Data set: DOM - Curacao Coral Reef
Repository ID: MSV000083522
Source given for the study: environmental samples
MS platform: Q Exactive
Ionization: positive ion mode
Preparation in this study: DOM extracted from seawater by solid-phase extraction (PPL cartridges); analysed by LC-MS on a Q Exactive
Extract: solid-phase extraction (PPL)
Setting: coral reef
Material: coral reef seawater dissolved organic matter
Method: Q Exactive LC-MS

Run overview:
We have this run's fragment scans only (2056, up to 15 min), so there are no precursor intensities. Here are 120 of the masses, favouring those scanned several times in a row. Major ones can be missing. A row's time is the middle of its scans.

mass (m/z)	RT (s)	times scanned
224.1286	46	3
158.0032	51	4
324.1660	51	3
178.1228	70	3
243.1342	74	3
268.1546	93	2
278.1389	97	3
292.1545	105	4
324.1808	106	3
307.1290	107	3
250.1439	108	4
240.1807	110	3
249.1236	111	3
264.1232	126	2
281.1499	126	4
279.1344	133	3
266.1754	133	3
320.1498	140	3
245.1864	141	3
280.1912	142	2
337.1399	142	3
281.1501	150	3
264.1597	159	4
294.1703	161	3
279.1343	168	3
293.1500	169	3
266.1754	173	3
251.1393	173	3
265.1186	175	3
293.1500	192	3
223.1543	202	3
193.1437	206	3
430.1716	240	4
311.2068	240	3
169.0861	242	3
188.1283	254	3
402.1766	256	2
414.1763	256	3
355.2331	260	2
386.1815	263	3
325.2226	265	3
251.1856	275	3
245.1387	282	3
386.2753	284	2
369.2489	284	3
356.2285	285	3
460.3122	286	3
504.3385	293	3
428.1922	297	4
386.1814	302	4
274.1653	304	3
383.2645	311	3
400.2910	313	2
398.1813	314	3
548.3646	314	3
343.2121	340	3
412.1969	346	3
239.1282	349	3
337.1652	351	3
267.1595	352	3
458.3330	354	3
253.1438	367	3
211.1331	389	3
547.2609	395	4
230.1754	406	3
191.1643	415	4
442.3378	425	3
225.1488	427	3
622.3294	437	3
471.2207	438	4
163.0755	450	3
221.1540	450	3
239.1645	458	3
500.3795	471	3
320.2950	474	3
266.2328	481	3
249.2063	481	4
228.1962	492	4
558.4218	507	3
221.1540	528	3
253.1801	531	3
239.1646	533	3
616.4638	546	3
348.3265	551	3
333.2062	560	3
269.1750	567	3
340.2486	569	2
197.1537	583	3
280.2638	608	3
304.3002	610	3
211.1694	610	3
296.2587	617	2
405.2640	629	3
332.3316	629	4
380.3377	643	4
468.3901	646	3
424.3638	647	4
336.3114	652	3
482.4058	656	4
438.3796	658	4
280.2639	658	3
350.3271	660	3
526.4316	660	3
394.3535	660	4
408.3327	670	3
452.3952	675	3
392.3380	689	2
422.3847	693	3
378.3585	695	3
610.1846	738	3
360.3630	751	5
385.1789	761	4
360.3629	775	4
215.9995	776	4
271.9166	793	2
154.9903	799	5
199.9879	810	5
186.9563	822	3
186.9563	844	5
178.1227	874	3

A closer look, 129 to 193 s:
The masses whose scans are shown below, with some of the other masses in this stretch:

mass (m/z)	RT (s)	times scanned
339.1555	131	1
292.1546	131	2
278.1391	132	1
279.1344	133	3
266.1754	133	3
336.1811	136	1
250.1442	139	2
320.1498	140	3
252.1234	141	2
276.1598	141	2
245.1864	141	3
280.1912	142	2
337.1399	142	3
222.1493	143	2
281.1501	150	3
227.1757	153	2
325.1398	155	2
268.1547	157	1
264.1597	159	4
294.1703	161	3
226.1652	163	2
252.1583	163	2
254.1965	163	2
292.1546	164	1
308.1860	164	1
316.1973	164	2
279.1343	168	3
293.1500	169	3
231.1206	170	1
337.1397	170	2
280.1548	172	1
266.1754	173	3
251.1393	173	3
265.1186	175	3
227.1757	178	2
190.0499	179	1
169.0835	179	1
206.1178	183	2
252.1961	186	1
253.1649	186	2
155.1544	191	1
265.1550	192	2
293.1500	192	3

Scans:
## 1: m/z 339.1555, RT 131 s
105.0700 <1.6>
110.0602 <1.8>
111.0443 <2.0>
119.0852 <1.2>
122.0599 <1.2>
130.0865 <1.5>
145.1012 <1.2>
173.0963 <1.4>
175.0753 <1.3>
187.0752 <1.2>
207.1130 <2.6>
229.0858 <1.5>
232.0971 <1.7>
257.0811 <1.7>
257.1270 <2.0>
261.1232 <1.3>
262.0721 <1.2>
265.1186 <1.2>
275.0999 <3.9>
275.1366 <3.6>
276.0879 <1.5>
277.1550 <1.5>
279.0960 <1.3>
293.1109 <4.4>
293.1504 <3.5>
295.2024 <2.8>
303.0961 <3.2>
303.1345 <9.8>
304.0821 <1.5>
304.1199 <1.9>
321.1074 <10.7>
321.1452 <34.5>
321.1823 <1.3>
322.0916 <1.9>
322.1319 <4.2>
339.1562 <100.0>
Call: Ion formula probably C16H23N2O6+.
Assigned peaks:
105.0700 C8H9+
110.0602 C6H8NO+
111.0443 C6H7O2+
130.0865 C6H12NO2+
173.0963 C12H13O+ (loss of C4H10N2O5)
207.1130 C11H15N2O2+ (loss of C5H8O4)
229.0858 C14H13O3+
232.0971 C13H14NO3+ (loss of C3H9NO3)
257.0811 C15H13O4+
277.1550 C15H21N2O3+ (loss of CH2O3)
293.1504 C15H21N2O4+ (loss of CH2O2)
303.1345 C16H19N2O4+ (loss of 2 H2O)
321.1452 C16H21N2O5+ (loss of H2O)
339.1562 C16H23N2O6+ (precursor)

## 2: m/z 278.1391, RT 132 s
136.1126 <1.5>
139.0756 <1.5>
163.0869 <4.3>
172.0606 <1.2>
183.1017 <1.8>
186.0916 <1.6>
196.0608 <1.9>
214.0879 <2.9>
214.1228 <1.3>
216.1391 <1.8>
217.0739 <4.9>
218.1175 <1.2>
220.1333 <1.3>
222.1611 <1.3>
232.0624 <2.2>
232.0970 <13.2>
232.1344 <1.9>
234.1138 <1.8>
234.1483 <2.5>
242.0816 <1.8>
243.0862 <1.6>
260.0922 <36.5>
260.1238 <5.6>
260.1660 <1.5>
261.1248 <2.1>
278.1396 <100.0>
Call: The ion is C15H20NO4+.

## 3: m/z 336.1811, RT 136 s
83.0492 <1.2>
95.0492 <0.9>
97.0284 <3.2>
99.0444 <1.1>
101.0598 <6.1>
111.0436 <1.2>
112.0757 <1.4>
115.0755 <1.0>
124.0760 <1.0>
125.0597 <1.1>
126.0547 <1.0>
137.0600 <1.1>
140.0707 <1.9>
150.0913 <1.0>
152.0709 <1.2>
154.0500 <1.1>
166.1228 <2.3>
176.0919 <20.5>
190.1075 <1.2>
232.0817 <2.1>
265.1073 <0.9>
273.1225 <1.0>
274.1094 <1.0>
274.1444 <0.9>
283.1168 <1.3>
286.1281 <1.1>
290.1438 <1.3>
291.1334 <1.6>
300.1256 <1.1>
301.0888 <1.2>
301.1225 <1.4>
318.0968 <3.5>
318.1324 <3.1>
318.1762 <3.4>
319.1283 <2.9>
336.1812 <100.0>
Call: Ion C18H26NO5+, likely [M+H]+ of C18H25NO5; structure open. This scan alone may not settle the call.
Assigned peaks:
83.0492 C5H7O+
95.0492 C6H7O+
97.0284 C5H5O2+
99.0444 C5H7O2+
101.0598 C5H9O2+
111.0436 C6H7O2+
112.0757 C6H10NO+
115.0755 C6H11O2+
124.0760 C7H10NO+
125.0597 C7H9O2+
126.0547 C6H8NO2+
137.0600 C8H9O2+ (loss of C10H17NO3)
140.0707 C7H10NO2+ (loss of C11H16O3)
150.0913 C9H12NO+ (loss of C9H14O4)
152.0709 C8H10NO2+ (loss of C10H16O3)
154.0500 C7H8NO3+ (loss of C11H18O2)
166.1228 C10H16NO+ (loss of C8H10O4)
176.0919 C7H14NO4+ (loss of C11H12O)
190.1075 C8H16NO4+ (loss of C10H10O)
265.1073 C14H17O5+ (loss of C4H9N)
274.1444 C16H20NO3+ (loss of C2H6O2)
336.1812 C18H26NO5+ (precursor)
Chance of each structure for C18H25NO5 [M+H]+:
Senecionine, CC=C1CC(C)C(C)(O)C(=O)OCC2=CCN3CCC(OC1=O)C23 0.23
other 0.77

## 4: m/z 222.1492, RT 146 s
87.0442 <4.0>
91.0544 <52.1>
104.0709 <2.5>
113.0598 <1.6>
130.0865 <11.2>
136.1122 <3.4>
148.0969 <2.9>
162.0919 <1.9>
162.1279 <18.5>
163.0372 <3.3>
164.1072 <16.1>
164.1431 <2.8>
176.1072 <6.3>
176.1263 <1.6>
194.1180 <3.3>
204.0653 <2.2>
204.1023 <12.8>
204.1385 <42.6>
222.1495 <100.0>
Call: The ion is C13H20NO2+. This scan alone may not settle the call.
Assigned peaks:
87.0442 C4H7O2+ (loss of C9H13N)
91.0544 C7H7+ (loss of C6H13NO2)
104.0709 C4H10NO2+ (loss of C9H10)
130.0865 C6H12NO2+ (loss of C7H8)
136.1122 C9H14N+ (loss of C4H6O2)
162.1279 C11H16N+ (loss of C2H4O2)
164.1072 C10H14NO+ (loss of C3H6O)
164.1431 C11H18N+ (loss of C2H2O2)
176.1072 C11H14NO+ (loss of C2H6O)
194.1180 C11H16NO2+ (loss of C2H4)
204.1385 C13H18NO+ (loss of H2O)
222.1495 C13H20NO2+ (precursor)

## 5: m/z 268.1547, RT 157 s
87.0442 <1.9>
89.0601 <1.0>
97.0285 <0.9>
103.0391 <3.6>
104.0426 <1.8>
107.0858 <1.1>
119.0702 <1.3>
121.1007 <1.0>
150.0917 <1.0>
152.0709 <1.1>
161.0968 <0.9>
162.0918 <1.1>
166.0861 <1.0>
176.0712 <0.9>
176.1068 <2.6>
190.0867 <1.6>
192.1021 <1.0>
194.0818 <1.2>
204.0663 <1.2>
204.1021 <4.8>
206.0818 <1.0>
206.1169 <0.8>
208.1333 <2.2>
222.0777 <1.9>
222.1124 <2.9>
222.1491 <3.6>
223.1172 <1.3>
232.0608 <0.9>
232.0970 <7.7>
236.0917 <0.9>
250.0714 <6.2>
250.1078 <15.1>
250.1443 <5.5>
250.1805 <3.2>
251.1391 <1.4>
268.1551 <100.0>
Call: The ion is C14H22NO4+.

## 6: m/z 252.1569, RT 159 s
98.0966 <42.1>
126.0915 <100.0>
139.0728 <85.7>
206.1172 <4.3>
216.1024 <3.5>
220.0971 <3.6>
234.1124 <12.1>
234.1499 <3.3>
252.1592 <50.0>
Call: Fragments with one fitting formula: 126.0915 C7H12NO+, 98.0966 C6H12N+.

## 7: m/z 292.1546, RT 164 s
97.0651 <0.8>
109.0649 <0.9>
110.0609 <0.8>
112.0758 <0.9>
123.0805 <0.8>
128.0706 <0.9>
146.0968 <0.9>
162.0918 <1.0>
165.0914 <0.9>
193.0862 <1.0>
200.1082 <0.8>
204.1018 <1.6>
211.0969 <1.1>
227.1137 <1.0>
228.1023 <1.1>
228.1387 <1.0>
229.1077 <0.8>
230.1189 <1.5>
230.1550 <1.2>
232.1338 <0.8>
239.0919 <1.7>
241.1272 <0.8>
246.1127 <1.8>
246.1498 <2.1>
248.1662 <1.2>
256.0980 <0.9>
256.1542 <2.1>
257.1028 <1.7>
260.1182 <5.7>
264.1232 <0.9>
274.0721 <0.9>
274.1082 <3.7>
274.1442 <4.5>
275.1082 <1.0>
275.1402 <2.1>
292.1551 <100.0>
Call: Ion formula probably C16H22NO4+.
Assigned peaks:
97.0651 C6H9O+ (loss of C10H13NO3)
109.0649 C7H9O+ (loss of C9H13NO3)
110.0609 C6H8NO+ (loss of C10H14O3)
112.0758 C6H10NO+ (loss of C10H12O3)
123.0805 C8H11O+ (loss of C8H11NO3)
128.0706 C6H10NO2+ (loss of C10H12O2)
146.0968 C10H12N+ (loss of C6H10O4)
162.0918 C10H12NO+ (loss of C6H10O3)
165.0914 C10H13O2+ (loss of C6H9NO2)
193.0862 C11H13O3+ (loss of C5H9NO)
204.1018 C12H14NO2+ (loss of C4H8O2)
211.0969 C11H15O4+ (loss of C5H7N)
228.1023 C14H14NO2+
228.1387 C15H18NO+ (loss of CH2O2 + H2O)
230.1550 C15H20NO+ (loss of CH2O3)
232.1338 C14H18NO2+ (loss of C2H4O2)
246.1127 C14H16NO3+ (loss of C2H6O)
246.1498 C15H20NO2+ (loss of CH2O2)
264.1232 C14H18NO4+ (loss of C2H4)
274.1442 C16H20NO3+ (loss of H2O)
292.1551 C16H22NO4+ (precursor)
Chance of each structure for C16H21NO4 [M+H]+:
4-cyano-4-(3,4-dimethoxyphenyl)-5-methylhexanoic acid, COc1ccc(C(C#N)(CCC(=O)O)C(C)C)cc1OC 0.13
other 0.87

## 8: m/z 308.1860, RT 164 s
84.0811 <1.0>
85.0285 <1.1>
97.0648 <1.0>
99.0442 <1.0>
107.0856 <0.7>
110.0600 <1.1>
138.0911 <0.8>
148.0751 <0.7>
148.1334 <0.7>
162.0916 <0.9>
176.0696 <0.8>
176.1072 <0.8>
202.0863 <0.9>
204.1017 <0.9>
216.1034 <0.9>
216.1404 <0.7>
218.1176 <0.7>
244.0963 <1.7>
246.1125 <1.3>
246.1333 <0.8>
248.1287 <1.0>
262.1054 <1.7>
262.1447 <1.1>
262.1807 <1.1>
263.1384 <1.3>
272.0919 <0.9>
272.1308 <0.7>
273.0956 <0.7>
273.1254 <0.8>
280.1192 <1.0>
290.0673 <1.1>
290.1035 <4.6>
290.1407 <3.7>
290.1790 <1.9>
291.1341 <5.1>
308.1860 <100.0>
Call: Ion formula probably C17H26NO4+. This scan alone may not settle the call.

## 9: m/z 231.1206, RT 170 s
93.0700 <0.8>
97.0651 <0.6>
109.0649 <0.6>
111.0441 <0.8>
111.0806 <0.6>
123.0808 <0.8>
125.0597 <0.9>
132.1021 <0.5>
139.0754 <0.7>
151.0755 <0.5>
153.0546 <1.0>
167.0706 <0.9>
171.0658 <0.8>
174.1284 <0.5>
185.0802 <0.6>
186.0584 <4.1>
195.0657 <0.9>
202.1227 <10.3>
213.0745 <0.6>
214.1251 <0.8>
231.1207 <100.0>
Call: The ion is C9H20NaO5+. This ion alone may not settle the call.

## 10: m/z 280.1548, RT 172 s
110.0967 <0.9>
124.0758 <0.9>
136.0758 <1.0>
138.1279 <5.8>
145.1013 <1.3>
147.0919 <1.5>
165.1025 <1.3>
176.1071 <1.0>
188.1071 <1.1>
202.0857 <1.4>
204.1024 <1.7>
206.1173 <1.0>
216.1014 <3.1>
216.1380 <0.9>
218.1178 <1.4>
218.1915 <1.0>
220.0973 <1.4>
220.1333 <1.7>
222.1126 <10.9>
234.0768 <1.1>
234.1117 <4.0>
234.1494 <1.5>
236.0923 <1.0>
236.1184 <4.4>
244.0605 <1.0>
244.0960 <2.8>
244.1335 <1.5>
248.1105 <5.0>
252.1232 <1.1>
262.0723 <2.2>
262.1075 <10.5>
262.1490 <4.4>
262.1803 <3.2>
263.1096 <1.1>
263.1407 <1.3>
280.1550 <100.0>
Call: The ion is C15H22NO4+.

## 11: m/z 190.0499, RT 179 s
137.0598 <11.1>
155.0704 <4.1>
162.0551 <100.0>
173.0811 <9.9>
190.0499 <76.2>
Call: Tentatively Kynurenic acid, O=C(O)c1cc(=O)c2ccccc2[nH]1 (C10H7NO3, [M+H]+).
Assigned peaks:
162.0551 C9H8NO2+ (loss of CO)
190.0499 C10H8NO3+ (precursor)
Chance of each structure for C10H7NO3 [M+H]+:
Kynurenic acid, O=C(O)c1cc(=O)c2ccccc2[nH]1 0.63
8-hydroxy-2-quinolinecarboxylic acid, O=C(O)c1ccc2cccc(O)c2n1 0.06
other 0.31

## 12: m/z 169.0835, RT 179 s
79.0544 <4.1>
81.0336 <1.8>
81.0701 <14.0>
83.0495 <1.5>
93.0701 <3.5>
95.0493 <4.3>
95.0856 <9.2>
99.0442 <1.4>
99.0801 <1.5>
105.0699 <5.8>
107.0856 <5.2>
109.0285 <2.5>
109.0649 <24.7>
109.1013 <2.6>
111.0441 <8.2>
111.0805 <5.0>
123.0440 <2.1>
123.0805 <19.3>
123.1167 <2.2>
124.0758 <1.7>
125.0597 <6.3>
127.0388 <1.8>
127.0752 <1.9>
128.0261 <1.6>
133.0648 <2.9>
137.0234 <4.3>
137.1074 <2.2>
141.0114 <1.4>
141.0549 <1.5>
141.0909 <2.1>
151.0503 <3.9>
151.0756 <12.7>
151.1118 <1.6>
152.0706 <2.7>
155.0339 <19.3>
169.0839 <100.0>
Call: Ion formula probably C7H14NaO3+.

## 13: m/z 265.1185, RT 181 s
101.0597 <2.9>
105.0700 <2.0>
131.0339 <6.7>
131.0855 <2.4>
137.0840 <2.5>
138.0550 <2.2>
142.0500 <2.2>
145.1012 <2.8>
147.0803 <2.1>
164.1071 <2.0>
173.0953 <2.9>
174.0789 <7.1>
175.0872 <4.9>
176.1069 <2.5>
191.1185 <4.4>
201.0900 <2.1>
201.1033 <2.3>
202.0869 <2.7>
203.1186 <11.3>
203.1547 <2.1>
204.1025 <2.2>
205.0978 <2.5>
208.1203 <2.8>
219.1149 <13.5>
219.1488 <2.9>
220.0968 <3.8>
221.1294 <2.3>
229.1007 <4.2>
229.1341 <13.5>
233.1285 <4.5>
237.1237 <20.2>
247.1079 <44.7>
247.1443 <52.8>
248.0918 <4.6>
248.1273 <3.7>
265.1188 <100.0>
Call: The ion is C13H17N2O4+.
Assigned peaks:
101.0597 C5H9O2+ (loss of C8H8N2O2)
131.0339 C5H7O4+ (loss of C8H10N2)
131.0855 C10H11+ (loss of C3H6N2O4)
138.0550 C7H8NO2+ (loss of C6H9NO2)
142.0500 C6H8NO3+ (loss of C7H9NO)
145.1012 C11H13+ (loss of C2H4N2O4)
173.0953 C12H13O+ (loss of CH4N2O3)
174.0789 C10H10N2O+•
175.0872 C10H11N2O+ (loss of C3H6O3)
176.1069 C11H14NO+ (loss of C2H3NO3)
191.1185 C11H15N2O+ (loss of C2H2O3)
202.0869 C12H12NO2+ (loss of CH5NO2)
203.1186 C12H15N2O+ (loss of CH2O3)
204.1025 C12H14NO2+ (loss of CH3NO2)
205.0978 C11H13N2O2+ (loss of C2H4O2)
220.0968 C12H14NO3+ (loss of CH3NO)
221.1294 C12H17N2O2+ (loss of CO2)
237.1237 C12H17N2O3+ (loss of CO)
247.1079 C13H15N2O3+ (loss of H2O)
248.0918 C13H14NO4+ (loss of NH3)
265.1188 C13H17N2O4+ (precursor)

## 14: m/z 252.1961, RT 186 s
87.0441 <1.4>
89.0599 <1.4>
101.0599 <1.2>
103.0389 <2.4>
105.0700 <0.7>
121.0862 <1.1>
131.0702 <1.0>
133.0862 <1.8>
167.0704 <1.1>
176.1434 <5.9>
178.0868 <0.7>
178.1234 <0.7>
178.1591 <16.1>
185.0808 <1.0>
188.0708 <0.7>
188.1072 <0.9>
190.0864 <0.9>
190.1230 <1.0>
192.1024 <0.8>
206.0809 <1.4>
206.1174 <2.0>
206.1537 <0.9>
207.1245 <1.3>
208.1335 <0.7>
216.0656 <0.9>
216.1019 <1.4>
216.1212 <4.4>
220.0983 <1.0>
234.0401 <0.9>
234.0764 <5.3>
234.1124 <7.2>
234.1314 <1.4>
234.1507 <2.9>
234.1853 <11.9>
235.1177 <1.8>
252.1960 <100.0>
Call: Ion formula probably C15H26NO2+.
Assigned peaks:
87.0441 C4H7O2+ (loss of C11H19N)
101.0599 C5H9O2+ (loss of C10H17N)
105.0700 C8H9+ (loss of C7H17NO2)
176.1434 C12H18N+ (loss of C3H8O2)
178.1234 C11H16NO+ (loss of C4H10O)
178.1591 C12H20N+ (loss of C3H6O2)
190.1230 C12H16NO+
206.1537 C13H20NO+ (loss of C2H6O)
208.1335 C12H18NO2+ (loss of C3H8)
234.1853 C15H24NO+ (loss of H2O)
252.1960 C15H26NO2+ (precursor)

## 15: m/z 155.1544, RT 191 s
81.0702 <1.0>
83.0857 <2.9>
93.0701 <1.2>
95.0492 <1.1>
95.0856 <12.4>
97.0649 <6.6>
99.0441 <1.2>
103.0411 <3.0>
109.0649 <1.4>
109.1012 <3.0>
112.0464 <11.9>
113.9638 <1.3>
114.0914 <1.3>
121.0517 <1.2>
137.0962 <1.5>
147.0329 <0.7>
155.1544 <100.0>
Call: Ion formula probably C9H19N2+.

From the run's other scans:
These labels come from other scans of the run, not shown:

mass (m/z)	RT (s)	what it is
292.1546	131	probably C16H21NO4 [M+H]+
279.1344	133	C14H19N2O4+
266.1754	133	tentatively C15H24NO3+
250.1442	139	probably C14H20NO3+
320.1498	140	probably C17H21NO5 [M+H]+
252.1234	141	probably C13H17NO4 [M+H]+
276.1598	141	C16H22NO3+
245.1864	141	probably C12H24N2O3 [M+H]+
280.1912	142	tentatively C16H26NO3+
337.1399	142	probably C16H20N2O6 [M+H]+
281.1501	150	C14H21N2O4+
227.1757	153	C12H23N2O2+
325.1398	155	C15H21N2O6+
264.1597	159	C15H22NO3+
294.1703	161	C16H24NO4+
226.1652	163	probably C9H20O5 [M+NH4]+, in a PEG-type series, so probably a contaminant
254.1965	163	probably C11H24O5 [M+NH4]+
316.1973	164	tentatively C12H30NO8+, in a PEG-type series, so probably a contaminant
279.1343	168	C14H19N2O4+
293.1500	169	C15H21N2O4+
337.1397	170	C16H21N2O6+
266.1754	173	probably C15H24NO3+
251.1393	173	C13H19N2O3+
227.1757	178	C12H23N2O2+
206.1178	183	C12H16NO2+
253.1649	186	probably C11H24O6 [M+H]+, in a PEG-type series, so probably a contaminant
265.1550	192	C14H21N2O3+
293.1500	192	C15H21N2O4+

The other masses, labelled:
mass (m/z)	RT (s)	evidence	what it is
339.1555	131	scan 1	tentatively C16H23N2O6+
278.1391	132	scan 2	probably C15H20NO4+
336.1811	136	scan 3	probably C18H25NO5 [M+H]+
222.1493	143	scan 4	probably C13H20NO2+
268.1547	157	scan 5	probably C14H22NO4+
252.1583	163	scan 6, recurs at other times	not assigned (perhaps background, or a peak's tail)
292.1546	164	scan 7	tentatively C16H22NO4+
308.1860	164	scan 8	tentatively C17H26NO4+
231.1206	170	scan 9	probably C9H20NaO5+
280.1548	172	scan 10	probably C15H22NO4+
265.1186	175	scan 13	C13H17N2O4+
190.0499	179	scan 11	tentatively Kynurenic acid, C10H7NO3 [M+H]+
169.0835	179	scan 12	tentatively C7H14NaO3+
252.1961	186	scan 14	tentatively C15H26NO2+
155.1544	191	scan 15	tentatively C9H19N2+